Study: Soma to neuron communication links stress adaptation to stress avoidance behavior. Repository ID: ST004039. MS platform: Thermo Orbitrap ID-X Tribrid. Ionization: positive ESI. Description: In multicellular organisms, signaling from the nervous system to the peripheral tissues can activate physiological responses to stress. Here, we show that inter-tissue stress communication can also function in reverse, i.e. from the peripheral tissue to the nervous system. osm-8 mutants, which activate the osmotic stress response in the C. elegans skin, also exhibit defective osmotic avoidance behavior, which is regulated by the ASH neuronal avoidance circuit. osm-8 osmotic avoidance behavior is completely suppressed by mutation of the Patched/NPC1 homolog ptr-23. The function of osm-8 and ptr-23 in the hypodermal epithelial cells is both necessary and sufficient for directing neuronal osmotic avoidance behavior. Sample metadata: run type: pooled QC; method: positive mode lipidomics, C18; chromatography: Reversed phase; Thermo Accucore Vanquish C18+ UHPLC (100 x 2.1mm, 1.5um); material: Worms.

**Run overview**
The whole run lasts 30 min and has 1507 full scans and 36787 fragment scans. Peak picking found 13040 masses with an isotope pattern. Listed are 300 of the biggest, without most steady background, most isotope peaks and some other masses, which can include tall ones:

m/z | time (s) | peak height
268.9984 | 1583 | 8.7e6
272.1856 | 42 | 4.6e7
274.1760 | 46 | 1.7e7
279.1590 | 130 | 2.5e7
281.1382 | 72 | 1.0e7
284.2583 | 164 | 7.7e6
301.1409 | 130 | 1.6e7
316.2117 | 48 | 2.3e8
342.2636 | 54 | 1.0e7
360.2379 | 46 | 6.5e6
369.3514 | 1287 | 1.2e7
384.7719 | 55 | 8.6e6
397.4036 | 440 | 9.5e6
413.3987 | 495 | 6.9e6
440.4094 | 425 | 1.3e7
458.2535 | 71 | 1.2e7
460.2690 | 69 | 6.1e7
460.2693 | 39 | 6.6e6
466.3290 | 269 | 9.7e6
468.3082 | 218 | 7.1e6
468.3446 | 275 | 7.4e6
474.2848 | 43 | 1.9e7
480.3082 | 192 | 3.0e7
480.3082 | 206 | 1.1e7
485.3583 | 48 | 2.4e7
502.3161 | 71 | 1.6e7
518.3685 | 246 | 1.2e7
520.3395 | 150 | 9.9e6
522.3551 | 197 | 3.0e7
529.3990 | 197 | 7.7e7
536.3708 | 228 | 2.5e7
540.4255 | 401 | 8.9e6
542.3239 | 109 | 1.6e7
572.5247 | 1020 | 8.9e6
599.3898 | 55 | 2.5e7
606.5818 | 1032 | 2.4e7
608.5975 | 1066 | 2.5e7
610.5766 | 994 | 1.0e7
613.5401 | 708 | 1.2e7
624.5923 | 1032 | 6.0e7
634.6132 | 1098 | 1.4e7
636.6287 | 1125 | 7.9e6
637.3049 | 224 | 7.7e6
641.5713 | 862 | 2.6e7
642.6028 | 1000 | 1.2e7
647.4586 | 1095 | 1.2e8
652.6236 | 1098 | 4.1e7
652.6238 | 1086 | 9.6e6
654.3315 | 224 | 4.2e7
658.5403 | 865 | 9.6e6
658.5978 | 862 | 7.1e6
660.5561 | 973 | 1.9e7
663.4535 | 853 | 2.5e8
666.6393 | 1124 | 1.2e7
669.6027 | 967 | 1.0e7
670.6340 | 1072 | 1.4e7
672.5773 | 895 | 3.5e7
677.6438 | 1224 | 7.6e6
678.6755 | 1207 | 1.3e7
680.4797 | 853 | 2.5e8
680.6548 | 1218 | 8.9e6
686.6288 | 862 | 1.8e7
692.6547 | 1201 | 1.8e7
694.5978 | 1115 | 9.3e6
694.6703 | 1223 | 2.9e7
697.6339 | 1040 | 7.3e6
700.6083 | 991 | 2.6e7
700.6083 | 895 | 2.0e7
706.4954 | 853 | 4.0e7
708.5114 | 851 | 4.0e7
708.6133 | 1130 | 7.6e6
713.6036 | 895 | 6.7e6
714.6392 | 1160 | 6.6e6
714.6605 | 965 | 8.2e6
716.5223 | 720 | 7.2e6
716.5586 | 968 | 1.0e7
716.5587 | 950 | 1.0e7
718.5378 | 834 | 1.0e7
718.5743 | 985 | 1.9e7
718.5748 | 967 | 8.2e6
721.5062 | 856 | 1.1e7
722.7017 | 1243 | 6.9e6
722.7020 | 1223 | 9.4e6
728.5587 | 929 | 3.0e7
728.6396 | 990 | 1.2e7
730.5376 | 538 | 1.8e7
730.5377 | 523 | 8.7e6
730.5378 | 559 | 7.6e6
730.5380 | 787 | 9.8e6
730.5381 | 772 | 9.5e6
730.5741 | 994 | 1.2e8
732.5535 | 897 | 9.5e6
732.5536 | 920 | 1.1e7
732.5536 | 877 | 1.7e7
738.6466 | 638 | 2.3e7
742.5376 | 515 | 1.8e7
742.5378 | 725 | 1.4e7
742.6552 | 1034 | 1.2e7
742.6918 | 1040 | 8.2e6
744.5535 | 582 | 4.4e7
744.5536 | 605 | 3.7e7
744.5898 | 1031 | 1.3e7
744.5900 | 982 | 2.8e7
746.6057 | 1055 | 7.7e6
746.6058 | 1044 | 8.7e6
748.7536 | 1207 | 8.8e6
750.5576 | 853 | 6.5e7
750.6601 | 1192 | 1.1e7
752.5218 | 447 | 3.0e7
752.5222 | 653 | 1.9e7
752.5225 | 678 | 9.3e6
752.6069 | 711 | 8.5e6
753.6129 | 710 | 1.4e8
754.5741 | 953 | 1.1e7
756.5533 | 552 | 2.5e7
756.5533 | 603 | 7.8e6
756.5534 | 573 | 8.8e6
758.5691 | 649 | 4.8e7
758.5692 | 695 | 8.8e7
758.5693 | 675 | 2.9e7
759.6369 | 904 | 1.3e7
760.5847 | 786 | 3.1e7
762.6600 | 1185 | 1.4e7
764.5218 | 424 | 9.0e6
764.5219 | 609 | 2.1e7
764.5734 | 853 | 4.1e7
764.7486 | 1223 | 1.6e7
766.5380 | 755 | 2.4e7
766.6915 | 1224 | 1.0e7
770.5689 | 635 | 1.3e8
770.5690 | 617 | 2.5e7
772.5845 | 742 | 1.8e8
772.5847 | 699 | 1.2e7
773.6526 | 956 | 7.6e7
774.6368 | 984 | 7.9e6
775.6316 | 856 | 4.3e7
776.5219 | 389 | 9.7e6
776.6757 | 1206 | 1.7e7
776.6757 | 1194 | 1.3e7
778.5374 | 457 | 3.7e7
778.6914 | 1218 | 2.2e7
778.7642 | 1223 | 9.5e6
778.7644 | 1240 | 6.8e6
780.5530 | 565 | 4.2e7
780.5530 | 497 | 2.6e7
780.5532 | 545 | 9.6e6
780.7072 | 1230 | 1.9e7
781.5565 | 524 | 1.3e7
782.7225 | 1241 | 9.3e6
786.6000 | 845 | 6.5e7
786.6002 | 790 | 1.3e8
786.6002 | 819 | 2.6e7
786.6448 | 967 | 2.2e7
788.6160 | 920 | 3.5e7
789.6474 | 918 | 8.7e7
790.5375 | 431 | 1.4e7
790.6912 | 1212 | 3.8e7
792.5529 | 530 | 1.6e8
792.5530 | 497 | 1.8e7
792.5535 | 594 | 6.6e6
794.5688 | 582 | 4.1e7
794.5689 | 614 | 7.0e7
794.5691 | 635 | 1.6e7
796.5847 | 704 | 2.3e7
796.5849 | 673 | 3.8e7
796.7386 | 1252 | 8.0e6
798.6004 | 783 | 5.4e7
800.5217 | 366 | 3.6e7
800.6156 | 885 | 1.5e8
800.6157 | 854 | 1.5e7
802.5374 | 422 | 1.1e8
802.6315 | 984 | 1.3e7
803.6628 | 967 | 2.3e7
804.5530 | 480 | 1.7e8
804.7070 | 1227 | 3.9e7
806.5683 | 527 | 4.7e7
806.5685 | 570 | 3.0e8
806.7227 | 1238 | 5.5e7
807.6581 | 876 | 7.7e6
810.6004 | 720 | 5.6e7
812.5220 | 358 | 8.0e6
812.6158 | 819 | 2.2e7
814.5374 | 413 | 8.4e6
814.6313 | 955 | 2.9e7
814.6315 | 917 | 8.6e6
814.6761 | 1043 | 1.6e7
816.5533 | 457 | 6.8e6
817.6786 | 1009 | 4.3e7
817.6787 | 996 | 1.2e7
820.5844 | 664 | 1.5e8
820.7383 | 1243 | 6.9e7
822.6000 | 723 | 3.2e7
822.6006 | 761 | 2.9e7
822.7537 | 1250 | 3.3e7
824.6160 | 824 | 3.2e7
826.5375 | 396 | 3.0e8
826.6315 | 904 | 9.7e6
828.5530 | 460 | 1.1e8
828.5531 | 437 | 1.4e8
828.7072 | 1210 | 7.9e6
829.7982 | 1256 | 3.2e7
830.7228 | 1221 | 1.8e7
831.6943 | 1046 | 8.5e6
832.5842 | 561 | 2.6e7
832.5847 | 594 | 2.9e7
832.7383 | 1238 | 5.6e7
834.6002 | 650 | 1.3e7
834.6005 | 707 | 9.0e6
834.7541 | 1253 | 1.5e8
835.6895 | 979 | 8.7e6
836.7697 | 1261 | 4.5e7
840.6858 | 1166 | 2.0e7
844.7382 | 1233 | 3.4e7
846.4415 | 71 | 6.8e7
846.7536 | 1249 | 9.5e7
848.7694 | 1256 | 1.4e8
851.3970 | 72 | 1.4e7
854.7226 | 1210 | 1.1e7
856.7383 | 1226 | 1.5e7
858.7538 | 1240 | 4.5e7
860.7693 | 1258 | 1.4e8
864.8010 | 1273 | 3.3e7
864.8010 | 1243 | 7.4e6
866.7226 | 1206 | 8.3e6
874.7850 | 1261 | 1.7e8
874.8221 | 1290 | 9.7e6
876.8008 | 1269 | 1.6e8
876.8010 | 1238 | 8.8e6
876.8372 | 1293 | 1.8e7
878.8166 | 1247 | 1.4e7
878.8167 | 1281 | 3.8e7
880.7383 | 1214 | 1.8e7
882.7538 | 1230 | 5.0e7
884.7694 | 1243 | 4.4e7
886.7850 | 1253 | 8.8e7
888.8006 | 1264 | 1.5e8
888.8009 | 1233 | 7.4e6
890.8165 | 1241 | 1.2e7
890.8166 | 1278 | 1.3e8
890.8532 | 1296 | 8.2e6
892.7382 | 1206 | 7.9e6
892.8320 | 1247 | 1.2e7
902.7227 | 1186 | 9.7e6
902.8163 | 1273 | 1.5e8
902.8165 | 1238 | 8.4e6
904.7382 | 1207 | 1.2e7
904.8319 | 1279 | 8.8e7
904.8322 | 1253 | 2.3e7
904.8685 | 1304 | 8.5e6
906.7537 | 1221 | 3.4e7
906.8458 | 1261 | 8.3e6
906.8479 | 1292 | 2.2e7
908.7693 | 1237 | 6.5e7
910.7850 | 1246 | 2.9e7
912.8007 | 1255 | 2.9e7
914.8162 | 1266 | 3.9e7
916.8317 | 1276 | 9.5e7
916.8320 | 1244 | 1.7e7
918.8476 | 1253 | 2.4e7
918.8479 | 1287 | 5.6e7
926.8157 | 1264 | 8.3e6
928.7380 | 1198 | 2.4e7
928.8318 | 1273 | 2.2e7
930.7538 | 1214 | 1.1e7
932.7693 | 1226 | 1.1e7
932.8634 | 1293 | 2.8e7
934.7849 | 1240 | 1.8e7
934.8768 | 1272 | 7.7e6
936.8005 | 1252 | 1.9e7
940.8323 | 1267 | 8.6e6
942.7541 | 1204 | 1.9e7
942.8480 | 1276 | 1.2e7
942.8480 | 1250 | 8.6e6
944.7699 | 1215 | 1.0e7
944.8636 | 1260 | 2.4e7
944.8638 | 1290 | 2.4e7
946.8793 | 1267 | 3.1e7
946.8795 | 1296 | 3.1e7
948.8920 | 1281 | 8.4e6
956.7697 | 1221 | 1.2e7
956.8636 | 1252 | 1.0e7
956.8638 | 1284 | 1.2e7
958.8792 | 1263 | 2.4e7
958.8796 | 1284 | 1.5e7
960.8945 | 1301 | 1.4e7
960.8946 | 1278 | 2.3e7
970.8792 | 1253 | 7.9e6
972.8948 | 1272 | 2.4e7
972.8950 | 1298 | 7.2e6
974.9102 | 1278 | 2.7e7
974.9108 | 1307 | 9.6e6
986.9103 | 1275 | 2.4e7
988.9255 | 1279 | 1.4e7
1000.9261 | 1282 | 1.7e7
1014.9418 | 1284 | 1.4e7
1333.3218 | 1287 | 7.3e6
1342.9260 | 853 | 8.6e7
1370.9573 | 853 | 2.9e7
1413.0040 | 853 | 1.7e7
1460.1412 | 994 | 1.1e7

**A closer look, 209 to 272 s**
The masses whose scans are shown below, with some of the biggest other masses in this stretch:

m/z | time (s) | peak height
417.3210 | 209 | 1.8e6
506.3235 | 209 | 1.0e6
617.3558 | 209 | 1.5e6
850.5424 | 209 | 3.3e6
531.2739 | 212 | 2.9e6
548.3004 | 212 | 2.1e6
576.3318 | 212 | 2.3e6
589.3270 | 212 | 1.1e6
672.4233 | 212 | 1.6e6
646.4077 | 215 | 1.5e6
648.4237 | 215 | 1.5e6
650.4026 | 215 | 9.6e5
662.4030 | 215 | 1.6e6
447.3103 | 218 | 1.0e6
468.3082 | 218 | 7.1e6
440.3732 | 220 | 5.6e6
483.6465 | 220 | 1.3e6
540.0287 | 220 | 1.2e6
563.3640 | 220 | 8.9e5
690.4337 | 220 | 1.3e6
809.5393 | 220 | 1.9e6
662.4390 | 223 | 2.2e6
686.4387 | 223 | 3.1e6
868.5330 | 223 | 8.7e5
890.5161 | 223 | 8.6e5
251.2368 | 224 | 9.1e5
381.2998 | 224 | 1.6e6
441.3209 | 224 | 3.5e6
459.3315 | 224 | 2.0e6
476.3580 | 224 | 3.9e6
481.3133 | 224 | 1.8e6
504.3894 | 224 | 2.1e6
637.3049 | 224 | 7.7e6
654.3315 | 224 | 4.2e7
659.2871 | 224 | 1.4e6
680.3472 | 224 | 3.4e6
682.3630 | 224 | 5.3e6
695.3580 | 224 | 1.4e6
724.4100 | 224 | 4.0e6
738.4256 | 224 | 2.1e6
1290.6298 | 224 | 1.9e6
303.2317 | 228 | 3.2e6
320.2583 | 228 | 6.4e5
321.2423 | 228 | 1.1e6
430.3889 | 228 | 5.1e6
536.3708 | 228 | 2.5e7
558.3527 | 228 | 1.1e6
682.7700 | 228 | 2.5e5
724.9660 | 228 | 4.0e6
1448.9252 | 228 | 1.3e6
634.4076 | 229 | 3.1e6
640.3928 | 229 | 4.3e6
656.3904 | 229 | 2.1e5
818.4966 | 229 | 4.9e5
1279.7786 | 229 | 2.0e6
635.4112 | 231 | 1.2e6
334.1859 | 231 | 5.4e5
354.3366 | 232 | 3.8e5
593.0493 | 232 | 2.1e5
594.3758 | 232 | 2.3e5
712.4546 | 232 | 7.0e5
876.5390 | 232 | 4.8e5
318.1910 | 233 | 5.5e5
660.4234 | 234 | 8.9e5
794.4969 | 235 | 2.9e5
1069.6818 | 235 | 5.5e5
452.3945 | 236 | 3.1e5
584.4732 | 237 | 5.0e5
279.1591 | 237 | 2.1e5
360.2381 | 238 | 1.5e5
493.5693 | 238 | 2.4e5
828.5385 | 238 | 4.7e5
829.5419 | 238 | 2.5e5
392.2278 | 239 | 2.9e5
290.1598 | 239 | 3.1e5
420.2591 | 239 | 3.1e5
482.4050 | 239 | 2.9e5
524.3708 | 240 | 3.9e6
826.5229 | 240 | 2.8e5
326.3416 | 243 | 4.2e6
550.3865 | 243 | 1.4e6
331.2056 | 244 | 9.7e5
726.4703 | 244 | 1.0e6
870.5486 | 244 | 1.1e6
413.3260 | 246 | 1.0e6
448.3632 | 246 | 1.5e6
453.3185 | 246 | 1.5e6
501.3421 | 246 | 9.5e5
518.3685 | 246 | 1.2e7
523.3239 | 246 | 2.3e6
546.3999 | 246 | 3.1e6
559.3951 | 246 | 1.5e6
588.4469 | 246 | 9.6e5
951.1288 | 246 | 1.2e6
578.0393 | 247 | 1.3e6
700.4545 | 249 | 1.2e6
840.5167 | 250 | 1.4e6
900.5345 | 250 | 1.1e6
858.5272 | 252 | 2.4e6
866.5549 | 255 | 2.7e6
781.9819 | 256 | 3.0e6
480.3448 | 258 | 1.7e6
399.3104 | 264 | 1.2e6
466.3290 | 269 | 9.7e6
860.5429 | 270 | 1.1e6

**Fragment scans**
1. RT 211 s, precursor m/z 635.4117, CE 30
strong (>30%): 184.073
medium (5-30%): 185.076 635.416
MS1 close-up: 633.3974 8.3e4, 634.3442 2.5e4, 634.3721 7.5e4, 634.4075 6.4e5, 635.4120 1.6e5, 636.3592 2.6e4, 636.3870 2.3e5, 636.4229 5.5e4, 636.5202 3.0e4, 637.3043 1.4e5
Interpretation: Tentatively the lipid PS 26:0 (C32H62NO10P, [M+H-H2O]+). What was isolated is the M+1 isotope of that ion.

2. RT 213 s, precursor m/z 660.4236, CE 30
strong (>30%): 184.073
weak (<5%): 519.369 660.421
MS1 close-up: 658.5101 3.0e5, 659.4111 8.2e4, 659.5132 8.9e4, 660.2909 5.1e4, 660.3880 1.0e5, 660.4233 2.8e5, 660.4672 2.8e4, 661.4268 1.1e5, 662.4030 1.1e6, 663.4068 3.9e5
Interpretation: Likely the lipid PS O-28:3 (C34H62NO9P, [M+H]+).
Annotated peaks:
- 660.421 = C34H63NO9P+ precursor
- 184.073 = C5H15NO4P+

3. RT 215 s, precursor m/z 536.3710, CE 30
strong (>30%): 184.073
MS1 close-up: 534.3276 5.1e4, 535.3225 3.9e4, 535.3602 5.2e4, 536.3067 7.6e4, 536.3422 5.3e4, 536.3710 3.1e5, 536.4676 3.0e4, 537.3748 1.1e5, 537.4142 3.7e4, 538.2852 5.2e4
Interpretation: lysophosphatidylcholine; LPC 19:1; C27H54NO7P; [M+H]+. The chain is known only by its carbons and double bonds.
Annotated peaks:
- 184.073 = C5H15NO4P+

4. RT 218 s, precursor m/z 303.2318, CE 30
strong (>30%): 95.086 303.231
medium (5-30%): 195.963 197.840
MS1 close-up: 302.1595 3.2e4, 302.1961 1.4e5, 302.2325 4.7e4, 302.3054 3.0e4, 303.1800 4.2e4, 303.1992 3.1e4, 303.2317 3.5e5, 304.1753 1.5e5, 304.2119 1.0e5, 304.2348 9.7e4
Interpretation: The ion is C20H31O2+.
Annotated peaks:
- 303.231 = C20H31O2+ precursor
- 95.086 = C7H11+

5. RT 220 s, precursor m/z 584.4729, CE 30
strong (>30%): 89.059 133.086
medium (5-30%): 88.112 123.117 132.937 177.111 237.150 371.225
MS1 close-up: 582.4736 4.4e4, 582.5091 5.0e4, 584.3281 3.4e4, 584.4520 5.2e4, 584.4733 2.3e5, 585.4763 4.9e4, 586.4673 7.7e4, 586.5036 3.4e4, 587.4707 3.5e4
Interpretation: The ion is C30H66NO9+.
Annotated peaks:
- 177.111 = C8H17O4+
- 133.086 = C6H13O3+
- 123.117 = C9H15+
- 89.059 = C4H9O2+

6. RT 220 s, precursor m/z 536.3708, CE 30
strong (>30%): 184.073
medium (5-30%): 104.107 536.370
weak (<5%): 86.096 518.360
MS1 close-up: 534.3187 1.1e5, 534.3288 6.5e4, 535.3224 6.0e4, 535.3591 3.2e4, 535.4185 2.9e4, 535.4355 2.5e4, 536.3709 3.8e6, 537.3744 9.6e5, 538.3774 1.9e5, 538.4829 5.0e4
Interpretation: Level 3: LPC 19:1 | C27H54NO7P | [M+H]+. Double-bond position and branching are not determined.
Annotated peaks:
- 536.370 = C27H55NO7P+ precursor
- 518.360 = C27H53NO6P+ loss of H2O
- 184.073 = C5H15NO4P+
- 104.107 = C5H14NO+

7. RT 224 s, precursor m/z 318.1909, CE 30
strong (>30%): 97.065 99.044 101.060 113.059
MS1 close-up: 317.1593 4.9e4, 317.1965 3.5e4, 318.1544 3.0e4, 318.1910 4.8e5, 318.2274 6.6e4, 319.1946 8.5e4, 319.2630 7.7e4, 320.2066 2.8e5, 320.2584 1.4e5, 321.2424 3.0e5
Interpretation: The ion is C15H28NO6+.
Annotated peaks:
- 113.059 = C6H9O2+
- 101.060 = C5H9O2+
- 99.044 = C5H7O2+
- 97.065 = C6H9O+

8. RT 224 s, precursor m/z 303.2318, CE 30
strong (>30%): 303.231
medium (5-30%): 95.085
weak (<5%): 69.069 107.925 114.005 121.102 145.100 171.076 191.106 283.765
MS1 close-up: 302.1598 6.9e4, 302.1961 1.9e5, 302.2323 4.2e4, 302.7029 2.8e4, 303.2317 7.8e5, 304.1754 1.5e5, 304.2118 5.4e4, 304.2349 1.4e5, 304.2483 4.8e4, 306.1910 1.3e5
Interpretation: The ion is C20H31O2+.
Annotated peaks:
- 303.231 = C20H31O2+ precursor
- 191.106 = C12H15O2+ loss of C8H16
- 145.100 = C11H13+ loss of C9H18O2
- 121.102 = C9H13+ loss of C11H18O2
- 95.085 = C7H11+
- 69.069 = C5H9+

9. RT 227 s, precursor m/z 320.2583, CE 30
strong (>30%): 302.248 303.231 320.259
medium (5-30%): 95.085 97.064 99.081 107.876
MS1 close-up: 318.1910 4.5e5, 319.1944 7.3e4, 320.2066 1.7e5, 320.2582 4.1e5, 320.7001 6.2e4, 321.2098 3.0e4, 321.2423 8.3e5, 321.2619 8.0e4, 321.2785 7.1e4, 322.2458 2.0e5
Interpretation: The ion is C20H34NO2+.
Annotated peaks:
- 320.259 = C20H34NO2+ precursor
- 303.231 = C20H31O2+ loss of NH3
- 302.248 = C20H32NO+ loss of H2O
- 99.081 = C6H11O+
- 97.064 = C6H9O+
- 95.085 = C7H11+

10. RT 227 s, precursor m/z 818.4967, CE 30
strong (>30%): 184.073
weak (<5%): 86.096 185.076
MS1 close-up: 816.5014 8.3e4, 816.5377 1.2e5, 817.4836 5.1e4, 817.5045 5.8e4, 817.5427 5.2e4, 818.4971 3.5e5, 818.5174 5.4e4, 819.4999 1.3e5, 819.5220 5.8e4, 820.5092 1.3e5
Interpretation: Tentative composition C43H74NNaO10P+. This ion alone may not settle the call.
Annotated peaks:
- 86.096 = C5H12N+

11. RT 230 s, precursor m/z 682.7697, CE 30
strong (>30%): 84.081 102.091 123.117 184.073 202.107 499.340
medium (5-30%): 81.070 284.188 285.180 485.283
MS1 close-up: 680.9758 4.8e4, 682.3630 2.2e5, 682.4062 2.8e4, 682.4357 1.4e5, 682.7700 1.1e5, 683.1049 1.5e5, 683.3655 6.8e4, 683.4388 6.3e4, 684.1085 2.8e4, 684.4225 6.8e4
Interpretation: Small ions: 123.117 C9H15+, 102.091 C5H12NO+, 84.081 C5H10N+, 81.070 C6H9+. Often a marker: 84.081 (lysine or pipecolate immonium); isomers are possible. The spectrum may be mixed.

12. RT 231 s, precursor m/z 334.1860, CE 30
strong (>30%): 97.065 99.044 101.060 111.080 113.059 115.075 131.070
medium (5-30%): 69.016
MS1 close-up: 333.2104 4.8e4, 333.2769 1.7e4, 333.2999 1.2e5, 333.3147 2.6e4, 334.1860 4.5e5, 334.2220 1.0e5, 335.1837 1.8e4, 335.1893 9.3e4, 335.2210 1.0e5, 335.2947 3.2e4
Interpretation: The ion is C15H28NO7+.
Annotated peaks:
- 131.070 = C6H11O3+
- 115.075 = C6H11O2+
- 113.059 = C6H9O2+
- 111.080 = C7H11O+
- 101.060 = C5H9O2+
- 99.044 = C5H7O2+
- 97.065 = C6H9O+

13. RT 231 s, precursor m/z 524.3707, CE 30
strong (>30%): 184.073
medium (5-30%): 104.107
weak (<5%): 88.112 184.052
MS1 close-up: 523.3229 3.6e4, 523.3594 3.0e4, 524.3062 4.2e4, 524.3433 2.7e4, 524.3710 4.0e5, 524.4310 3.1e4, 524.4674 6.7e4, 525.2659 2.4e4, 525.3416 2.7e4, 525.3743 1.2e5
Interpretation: Level 3: LPC 18:0 | C26H54NO7P | [M+H]+. The spectrum gives chain length, not branching or attachment site.
Annotated peaks:
- 184.073 = C5H15NO4P+
- 104.107 = C5H14NO+

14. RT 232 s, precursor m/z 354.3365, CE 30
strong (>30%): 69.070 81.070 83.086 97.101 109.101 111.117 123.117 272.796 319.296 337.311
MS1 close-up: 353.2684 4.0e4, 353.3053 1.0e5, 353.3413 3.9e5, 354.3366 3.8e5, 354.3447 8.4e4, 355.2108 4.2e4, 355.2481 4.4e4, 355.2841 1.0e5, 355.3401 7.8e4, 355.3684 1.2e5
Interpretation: Tentative composition C22H44NO2+.
Annotated peaks:
- 123.117 = C9H15+
- 111.117 = C8H15+
- 109.101 = C8H13+
- 97.101 = C7H13+
- 83.086 = C6H11+
- 81.070 = C6H9+
- 69.070 = C5H9+

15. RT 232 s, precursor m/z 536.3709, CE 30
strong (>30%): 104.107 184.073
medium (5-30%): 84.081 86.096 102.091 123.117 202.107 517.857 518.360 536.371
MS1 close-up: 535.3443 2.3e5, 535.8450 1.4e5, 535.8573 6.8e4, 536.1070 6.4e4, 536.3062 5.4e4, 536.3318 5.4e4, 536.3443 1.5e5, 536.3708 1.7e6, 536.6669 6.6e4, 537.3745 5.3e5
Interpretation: [M+H]+ of LPC 19:1, C27H54NO7P (rule-based lipid annotation).
Annotated peaks:
- 536.371 = C27H55NO7P+ precursor
- 518.360 = C27H53NO6P+ loss of H2O
- 202.107 = C9H16NO4+
- 184.073 = C5H15NO4P+
- 123.117 = C9H15+
- 104.107 = C5H14NO+
- 102.091 = C5H12NO+
- 86.096 = C5H12N+
- 84.081 = C5H10N+

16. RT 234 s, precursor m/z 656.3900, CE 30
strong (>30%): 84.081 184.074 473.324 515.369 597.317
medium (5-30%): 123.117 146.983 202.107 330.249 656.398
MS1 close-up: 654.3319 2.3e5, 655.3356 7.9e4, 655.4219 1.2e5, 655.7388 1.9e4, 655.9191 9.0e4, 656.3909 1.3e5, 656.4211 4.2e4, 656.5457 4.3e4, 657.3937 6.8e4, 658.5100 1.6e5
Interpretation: Tentative composition C32H60NNaO9P+. This scan alone may not settle the call. The spectrum may be mixed.
Annotated peaks:
- 515.369 = C30H52NaO5+ loss of C2H8NO4P
- 202.107 = C9H16NO4+
- 123.117 = C9H15+
- 84.081 = C5H10N+

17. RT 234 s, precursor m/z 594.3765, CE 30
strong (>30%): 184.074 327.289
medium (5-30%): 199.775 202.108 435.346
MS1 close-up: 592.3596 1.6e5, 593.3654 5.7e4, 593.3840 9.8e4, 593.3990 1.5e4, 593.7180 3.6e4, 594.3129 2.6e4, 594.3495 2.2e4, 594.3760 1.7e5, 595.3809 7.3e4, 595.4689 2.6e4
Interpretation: Tentative composition C29H57NO9P+.
Annotated peaks:
- 435.346 = C27H47O4+
- 327.289 = C20H39O3+
- 202.108 = C9H16NO4+
- 184.074 = C5H15NO4P+

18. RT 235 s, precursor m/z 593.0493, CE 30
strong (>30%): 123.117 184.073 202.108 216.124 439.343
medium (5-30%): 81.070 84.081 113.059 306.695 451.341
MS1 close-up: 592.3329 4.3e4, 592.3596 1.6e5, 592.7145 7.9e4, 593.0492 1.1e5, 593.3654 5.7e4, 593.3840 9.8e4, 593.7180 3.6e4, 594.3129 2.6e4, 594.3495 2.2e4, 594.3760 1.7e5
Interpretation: Small ions: 123.117 C9H15+, 113.059 C6H9O2+, 84.081 C5H10N+, 81.070 C6H9+. Often a marker: 84.081 (lysine or pipecolate immonium); isomers are possible. The spectrum may be mixed.

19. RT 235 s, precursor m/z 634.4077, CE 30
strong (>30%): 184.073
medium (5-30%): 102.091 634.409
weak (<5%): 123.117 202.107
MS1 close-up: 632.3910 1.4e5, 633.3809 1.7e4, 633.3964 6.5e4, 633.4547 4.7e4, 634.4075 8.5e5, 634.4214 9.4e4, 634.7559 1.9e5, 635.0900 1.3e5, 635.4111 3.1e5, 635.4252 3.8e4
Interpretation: Likely formula C32H60NO9P ([M+H]+, ion C32H61NO9P+).
Annotated peaks:
- 634.409 = C32H61NO9P+ precursor
- 202.107 = C9H16NO4+
- 184.073 = C5H15NO4P+
- 123.117 = C9H15+
- 102.091 = C5H12NO+

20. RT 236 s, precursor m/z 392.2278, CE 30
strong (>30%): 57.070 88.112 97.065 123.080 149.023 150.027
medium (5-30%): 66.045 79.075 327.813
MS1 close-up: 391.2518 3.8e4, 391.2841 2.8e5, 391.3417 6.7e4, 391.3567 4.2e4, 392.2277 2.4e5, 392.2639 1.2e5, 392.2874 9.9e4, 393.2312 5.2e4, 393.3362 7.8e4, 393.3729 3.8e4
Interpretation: Tentative composition C18H34NO8+. This scan alone may not settle the call. The spectrum may be mixed.
Annotated peaks:
- 149.023 = C8H5O3+
- 123.080 = C8H11O+
- 97.065 = C6H9O+
- 88.112 = C5H14N+
- 57.070 = C4H9+

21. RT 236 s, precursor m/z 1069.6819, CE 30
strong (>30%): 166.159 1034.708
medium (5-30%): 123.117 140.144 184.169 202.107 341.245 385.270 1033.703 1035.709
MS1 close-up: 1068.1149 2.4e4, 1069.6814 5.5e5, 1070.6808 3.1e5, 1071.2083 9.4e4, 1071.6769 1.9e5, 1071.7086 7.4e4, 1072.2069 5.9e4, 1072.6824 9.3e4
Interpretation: Neutral losses: HCl to 1033.703. Small ions: 166.159 C11H20N+, 123.117 C9H15+.

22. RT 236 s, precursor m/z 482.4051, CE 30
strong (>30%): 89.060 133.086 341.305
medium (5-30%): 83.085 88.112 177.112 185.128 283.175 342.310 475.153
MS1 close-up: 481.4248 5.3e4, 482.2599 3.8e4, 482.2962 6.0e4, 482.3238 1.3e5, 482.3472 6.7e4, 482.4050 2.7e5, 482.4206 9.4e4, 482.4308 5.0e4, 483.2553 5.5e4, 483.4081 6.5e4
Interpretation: Likely formula C25H52O7 ([M+NH4]+, ion C25H56NO7+). The spectrum may be mixed.
Annotated peaks:
- 283.175 = C12H27O7+ loss of C13H29N
- 83.085 = C6H11+

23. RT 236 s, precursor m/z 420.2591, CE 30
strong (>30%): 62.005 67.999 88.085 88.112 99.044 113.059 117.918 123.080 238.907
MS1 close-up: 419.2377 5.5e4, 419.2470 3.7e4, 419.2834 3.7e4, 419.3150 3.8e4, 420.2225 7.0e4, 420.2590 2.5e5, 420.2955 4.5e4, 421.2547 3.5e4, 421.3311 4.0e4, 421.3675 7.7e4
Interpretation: Tentative composition C20H38NO8+. This scan alone may not settle the call. Much of the strong signal is not assigned to this ion.

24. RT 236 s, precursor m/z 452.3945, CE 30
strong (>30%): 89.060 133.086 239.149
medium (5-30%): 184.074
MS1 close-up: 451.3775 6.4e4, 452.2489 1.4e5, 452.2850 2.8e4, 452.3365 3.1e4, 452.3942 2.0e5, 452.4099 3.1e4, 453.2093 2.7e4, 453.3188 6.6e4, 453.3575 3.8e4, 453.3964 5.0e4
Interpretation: Tentative composition C24H54NO6+. The spectrum may be mixed.
Annotated peaks:
- 239.149 = C10H23O6+
Candidates for C24H50O6 [M+NH4]+, with the chance of each:
- 0.18 CCCCCCCCCCCCCCOCCOCCOCCOCCOCCO
- 0.82 something else

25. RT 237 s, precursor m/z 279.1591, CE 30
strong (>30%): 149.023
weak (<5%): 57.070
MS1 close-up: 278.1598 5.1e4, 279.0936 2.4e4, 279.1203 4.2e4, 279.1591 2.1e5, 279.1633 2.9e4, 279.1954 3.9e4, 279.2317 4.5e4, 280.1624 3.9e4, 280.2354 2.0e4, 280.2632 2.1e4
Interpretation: Likely formula C16H22O4 ([M+H]+, ion C16H23O4+).
Annotated peaks:
- 149.023 = C8H5O3+ loss of C8H18O
- 57.070 = C4H9+

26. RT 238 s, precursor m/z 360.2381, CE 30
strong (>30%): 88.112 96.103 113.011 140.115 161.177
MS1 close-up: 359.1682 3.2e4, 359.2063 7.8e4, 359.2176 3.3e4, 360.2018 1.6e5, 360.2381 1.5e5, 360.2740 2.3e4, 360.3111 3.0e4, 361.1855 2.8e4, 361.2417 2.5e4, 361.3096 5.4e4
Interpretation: Tentative composition C18H34NO6+. This scan alone may not settle the call. The spectrum may be mixed.

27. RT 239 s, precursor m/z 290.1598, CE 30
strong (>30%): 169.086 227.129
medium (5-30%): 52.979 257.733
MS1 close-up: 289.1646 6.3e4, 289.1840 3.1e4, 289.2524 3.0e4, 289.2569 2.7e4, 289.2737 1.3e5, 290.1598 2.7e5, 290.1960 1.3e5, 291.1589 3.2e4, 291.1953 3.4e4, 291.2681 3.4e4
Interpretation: Likely formula C13H20O6 ([M+NH4]+, ion C13H24NO6+). This scan alone may not settle the call.
Annotated peaks:
- 169.086 = C9H13O3+ loss of C4H11NO3

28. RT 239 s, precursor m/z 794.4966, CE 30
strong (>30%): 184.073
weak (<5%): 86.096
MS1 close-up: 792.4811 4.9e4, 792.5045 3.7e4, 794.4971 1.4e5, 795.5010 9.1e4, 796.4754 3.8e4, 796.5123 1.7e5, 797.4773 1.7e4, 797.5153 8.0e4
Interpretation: Likely formula C43H72NO10P ([M+H]+, ion C43H73NO10P+).
Annotated peaks:
- 184.073 = C5H15NO4P+
- 86.096 = C5H12N+

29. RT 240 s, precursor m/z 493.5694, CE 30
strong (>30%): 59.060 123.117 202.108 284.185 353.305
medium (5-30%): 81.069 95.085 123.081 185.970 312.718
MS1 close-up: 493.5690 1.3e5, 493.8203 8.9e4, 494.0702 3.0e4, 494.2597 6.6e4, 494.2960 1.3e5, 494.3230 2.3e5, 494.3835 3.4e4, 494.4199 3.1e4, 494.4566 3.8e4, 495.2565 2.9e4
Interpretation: Small ions: 123.117 C9H15+, 95.085 C7H11+, 81.069 C6H9+, 59.060 C2H7N2+. The spectrum may be mixed.

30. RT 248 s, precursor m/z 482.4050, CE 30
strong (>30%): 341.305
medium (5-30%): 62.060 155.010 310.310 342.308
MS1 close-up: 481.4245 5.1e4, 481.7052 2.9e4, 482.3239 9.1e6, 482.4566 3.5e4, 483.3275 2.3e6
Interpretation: The ion is C25H56NO7+. This scan alone may not settle the call. Much of the strong signal is not assigned to this ion. The spectrum may be mixed.

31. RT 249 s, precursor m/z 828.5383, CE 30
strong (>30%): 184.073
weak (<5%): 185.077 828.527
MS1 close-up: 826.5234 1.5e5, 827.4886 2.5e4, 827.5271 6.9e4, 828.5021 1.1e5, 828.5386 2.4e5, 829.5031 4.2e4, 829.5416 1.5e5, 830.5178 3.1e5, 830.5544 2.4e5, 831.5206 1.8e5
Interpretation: Tentative composition C44H79NO11P+. This scan alone may not settle the call.
Annotated peaks:
- 828.527 = C44H79NO11P+ precursor
- 184.073 = C5H15NO4P+

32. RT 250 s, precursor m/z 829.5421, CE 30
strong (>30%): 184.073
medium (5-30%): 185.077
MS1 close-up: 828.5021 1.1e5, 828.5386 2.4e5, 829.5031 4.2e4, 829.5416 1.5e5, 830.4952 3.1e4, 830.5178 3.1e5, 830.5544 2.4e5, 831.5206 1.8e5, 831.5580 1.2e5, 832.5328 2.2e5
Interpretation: Likely formula C44H78NO11P ([M+H]+, ion C44H79NO11P+). What was isolated is the M+1 isotope of that ion.

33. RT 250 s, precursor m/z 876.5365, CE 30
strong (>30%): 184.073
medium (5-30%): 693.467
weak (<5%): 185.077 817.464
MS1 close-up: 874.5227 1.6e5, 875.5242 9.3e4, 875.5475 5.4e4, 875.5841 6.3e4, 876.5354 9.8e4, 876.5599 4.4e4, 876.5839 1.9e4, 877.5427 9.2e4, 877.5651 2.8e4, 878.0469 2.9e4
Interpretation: Tentative composition C46H80NNaO11P+. This ion alone may not settle the call.

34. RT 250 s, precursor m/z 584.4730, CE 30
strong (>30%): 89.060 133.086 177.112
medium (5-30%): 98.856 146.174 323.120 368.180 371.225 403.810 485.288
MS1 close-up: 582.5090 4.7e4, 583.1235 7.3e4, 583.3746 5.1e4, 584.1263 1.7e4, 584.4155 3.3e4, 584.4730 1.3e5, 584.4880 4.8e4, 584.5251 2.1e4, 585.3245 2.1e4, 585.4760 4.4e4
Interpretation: Tentatively CCCCCCCCCCCCCCOCCOCCOCCOCCOCCOCCOCCOCCO or a related isomer (C30H62O9, [M+NH4]+). Class: Organooxygen compounds.
Annotated peaks:
- 177.112 = C8H17O4+
- 133.086 = C6H13O3+
- 89.060 = C4H9O2+

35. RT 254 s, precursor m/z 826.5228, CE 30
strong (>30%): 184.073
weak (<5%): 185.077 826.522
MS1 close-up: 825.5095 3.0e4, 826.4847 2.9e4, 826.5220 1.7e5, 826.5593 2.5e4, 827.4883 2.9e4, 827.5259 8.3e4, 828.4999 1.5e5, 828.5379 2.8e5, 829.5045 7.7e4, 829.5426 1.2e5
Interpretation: Tentative composition C44H77NO11P+.
Annotated peaks:
- 826.522 = C44H77NO11P+ precursor
- 184.073 = C5H15NO4P+

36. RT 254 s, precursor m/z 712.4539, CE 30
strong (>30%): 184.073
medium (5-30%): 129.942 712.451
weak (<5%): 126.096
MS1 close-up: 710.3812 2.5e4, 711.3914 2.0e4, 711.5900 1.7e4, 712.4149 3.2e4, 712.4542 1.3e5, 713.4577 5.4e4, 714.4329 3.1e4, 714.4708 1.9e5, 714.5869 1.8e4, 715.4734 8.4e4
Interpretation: Tentatively the lipid PS 32:3 (C38H68NO10P, [M+H-H2O]+).
Annotated peaks:
- 712.451 = C38H67NO9P+ precursor
- 184.073 = C5H15NO4P+

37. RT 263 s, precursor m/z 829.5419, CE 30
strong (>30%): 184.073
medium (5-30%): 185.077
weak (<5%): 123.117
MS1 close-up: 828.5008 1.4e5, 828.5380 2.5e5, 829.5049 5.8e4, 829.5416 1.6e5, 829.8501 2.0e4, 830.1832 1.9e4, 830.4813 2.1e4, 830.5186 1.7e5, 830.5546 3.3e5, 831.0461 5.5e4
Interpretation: Tentative composition C44H79NO11P+. What was isolated is the M+1 isotope of that ion.

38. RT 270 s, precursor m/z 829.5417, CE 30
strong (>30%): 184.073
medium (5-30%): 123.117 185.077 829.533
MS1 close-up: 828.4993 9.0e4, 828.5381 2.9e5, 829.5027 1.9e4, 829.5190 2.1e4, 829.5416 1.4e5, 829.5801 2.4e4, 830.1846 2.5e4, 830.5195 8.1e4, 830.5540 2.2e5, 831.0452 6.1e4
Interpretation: Tentative composition C44H79NO11P+. What was isolated is the M+1 isotope of that ion.

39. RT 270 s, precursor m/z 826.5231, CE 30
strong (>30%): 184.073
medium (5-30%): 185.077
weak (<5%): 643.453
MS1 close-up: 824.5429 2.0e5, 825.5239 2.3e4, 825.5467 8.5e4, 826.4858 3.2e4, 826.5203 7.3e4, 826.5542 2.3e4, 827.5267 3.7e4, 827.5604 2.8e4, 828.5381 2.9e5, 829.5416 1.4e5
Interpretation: Tentative composition C44H77NO11P+.
Annotated peaks:
- 184.073 = C5H15NO4P+

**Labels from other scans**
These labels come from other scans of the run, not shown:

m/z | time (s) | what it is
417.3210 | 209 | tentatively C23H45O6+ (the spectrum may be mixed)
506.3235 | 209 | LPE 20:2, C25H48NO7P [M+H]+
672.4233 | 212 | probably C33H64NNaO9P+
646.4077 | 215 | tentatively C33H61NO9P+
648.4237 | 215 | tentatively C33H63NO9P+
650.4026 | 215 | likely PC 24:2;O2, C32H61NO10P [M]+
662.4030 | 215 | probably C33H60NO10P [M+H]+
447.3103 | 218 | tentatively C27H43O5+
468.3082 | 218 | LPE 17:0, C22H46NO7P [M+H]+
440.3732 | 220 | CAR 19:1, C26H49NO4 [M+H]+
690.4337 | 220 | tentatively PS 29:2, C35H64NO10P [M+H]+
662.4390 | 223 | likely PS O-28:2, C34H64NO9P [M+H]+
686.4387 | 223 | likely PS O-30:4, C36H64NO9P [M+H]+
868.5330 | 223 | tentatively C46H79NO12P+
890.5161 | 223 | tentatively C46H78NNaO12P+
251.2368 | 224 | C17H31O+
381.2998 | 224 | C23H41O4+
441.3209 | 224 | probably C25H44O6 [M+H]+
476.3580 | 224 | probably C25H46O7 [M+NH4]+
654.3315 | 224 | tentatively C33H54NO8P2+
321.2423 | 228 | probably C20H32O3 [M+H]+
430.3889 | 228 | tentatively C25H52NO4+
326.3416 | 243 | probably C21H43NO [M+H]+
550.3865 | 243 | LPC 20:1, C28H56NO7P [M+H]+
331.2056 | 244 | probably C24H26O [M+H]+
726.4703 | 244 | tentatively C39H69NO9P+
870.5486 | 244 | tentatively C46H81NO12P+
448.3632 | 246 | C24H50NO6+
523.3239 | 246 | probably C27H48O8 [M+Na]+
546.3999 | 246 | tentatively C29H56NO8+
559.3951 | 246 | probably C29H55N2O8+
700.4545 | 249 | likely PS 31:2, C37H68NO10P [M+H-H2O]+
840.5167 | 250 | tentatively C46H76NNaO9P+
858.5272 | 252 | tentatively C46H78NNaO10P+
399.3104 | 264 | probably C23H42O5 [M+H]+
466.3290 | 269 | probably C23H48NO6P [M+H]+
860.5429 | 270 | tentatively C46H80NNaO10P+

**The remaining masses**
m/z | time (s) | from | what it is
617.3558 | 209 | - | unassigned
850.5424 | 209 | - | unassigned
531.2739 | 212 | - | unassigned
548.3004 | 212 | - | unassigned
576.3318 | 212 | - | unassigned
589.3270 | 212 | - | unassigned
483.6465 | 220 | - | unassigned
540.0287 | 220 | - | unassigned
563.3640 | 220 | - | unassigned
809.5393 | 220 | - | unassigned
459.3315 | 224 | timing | probably [M+H]+ of the molecule that gives 476.3580 (C25H46O7)
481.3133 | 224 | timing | probably [M+Na]+ of the molecule that gives 476.3580 (C25H46O7)
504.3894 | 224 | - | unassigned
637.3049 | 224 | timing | probably [M+H]+ of the molecule that gives 654.3315 (tentatively C33H50O8P2)
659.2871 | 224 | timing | probably [M+Na]+ of the molecule that gives 654.3315 (tentatively C33H50O8P2)
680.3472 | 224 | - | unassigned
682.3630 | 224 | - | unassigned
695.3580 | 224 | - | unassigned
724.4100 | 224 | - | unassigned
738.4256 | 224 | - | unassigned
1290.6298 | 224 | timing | probably [2M+NH4]+ of the molecule that gives 654.3315 (tentatively C33H50O8P2)
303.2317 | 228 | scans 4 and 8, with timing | probably [M+H-H2O]+ of the molecule that gives 321.2423 (C20H32O3)
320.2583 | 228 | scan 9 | C20H34NO2+
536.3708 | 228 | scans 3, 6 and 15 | LPC 19:1, C27H54NO7P [M+H]+
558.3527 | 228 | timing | probably [M+Na]+ of the molecule that gives 536.3708 (LPC 19:1)
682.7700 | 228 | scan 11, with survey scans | probably an isotope peak of 682.4352
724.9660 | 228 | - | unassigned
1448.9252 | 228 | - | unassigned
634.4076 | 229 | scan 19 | probably C32H60NO9P [M+H]+
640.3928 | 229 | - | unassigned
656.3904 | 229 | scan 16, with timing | probably [M+Na]+ of the molecule that gives 634.4076 (C32H60NO9P)
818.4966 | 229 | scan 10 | tentatively C43H74NNaO10P+
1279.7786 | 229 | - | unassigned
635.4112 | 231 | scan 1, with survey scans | probably an isotope peak of 634.4076
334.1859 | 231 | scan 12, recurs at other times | C15H28NO7+ (perhaps background, or a peak's tail)
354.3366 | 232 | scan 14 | tentatively C22H44NO2+
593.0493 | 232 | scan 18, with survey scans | probably an isotope peak of 592.7147
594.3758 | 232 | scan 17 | tentatively C29H57NO9P+
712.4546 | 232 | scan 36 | tentatively PS 32:3, C38H68NO10P [M+H-H2O]+
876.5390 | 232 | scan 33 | tentatively C46H80NNaO11P+
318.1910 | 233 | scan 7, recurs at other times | C15H28NO6+ (perhaps background, or a peak's tail)
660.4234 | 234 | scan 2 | likely PS O-28:3, C34H62NO9P [M+H]+
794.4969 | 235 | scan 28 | probably C43H72NO10P [M+H]+
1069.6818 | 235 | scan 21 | unassigned
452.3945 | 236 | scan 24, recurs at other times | tentatively C24H54NO6+ (the spectrum may be mixed) (perhaps background, or a peak's tail)
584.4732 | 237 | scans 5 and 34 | tentatively CCCCCCCCCCCCCCOCCOCCOCCOCCOCCOCCOCCOCCO or an isomer, C30H62O9 [M+NH4]+, usually a lab contaminant
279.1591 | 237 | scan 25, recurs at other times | probably C16H22O4 [M+H]+ (perhaps background, or a peak's tail)
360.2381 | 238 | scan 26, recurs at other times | tentatively C18H34NO6+ (the spectrum may be mixed) (perhaps background, or a peak's tail)
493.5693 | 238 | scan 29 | unassigned
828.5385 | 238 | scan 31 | tentatively C44H79NO11P+
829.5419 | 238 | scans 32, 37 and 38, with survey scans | probably an isotope peak of 828.5385
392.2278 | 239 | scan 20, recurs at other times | tentatively C18H34NO8+ (the spectrum may be mixed) (perhaps background, or a peak's tail)
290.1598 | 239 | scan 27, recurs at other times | probably C13H20O6 [M+NH4]+ (perhaps background, or a peak's tail)
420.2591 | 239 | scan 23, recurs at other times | tentatively C20H38NO8+ (the spectrum may be mixed) (perhaps background, or a peak's tail)
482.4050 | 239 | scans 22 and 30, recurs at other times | probably C25H52O7 [M+NH4]+ (the spectrum may be mixed) (perhaps background, or a peak's tail)
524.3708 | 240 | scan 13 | LPC 18:0, C26H54NO7P [M+H]+
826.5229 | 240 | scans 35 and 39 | tentatively C44H77NO11P+
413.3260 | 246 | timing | probably [M+H-H2O]+ of the molecule that gives 448.3632 (C24H46O6)
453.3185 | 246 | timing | probably [M+Na]+ of the molecule that gives 448.3632 (C24H46O6)
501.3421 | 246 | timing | probably [M+H]+ of the molecule that gives 523.3239 (C27H48O8)
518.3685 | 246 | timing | probably [M+NH4]+ of the molecule that gives 523.3239 (C27H48O8)
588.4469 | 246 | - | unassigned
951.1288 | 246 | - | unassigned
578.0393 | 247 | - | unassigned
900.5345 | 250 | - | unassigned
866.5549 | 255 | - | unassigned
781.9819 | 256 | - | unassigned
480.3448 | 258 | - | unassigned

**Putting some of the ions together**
- At 224 s, 3 masses probably come from one molecule, C25H46O7: 476.3580 [M+NH4]+, 459.3315 [M+H]+ and 481.3133 [M+Na]+.
- At 224 s, 4 masses probably come from one molecule, C33H50O8P2: 654.3315 [M+NH4]+, 637.3049 [M+H]+, 659.2871 [M+Na]+ and 1290.6298 [2M+NH4]+.
- At 228 s, 2 masses probably come from one molecule, LPC 19:1 (C27H54NO7P): 536.3708 [M+H]+ and 558.3527 [M+Na]+.
- At 228 s, 2 masses probably come from one molecule, C20H32O3: 321.2423 [M+H]+ and 303.2317 [M+H-H2O]+.
- At 229 s, 2 masses probably come from one molecule, C32H60NO9P: 634.4076 [M+H]+ and 656.3904 [M+Na]+.
- At 246 s, 3 masses probably come from one molecule, C27H48O8: 523.3239 [M+Na]+, 501.3421 [M+H]+ and 518.3685 [M+NH4]+.
- At 246 s, 3 masses probably come from one molecule, C24H46O6: 448.3632 [M+NH4]+, 453.3185 [M+Na]+ and 413.3260 [M+H-H2O]+.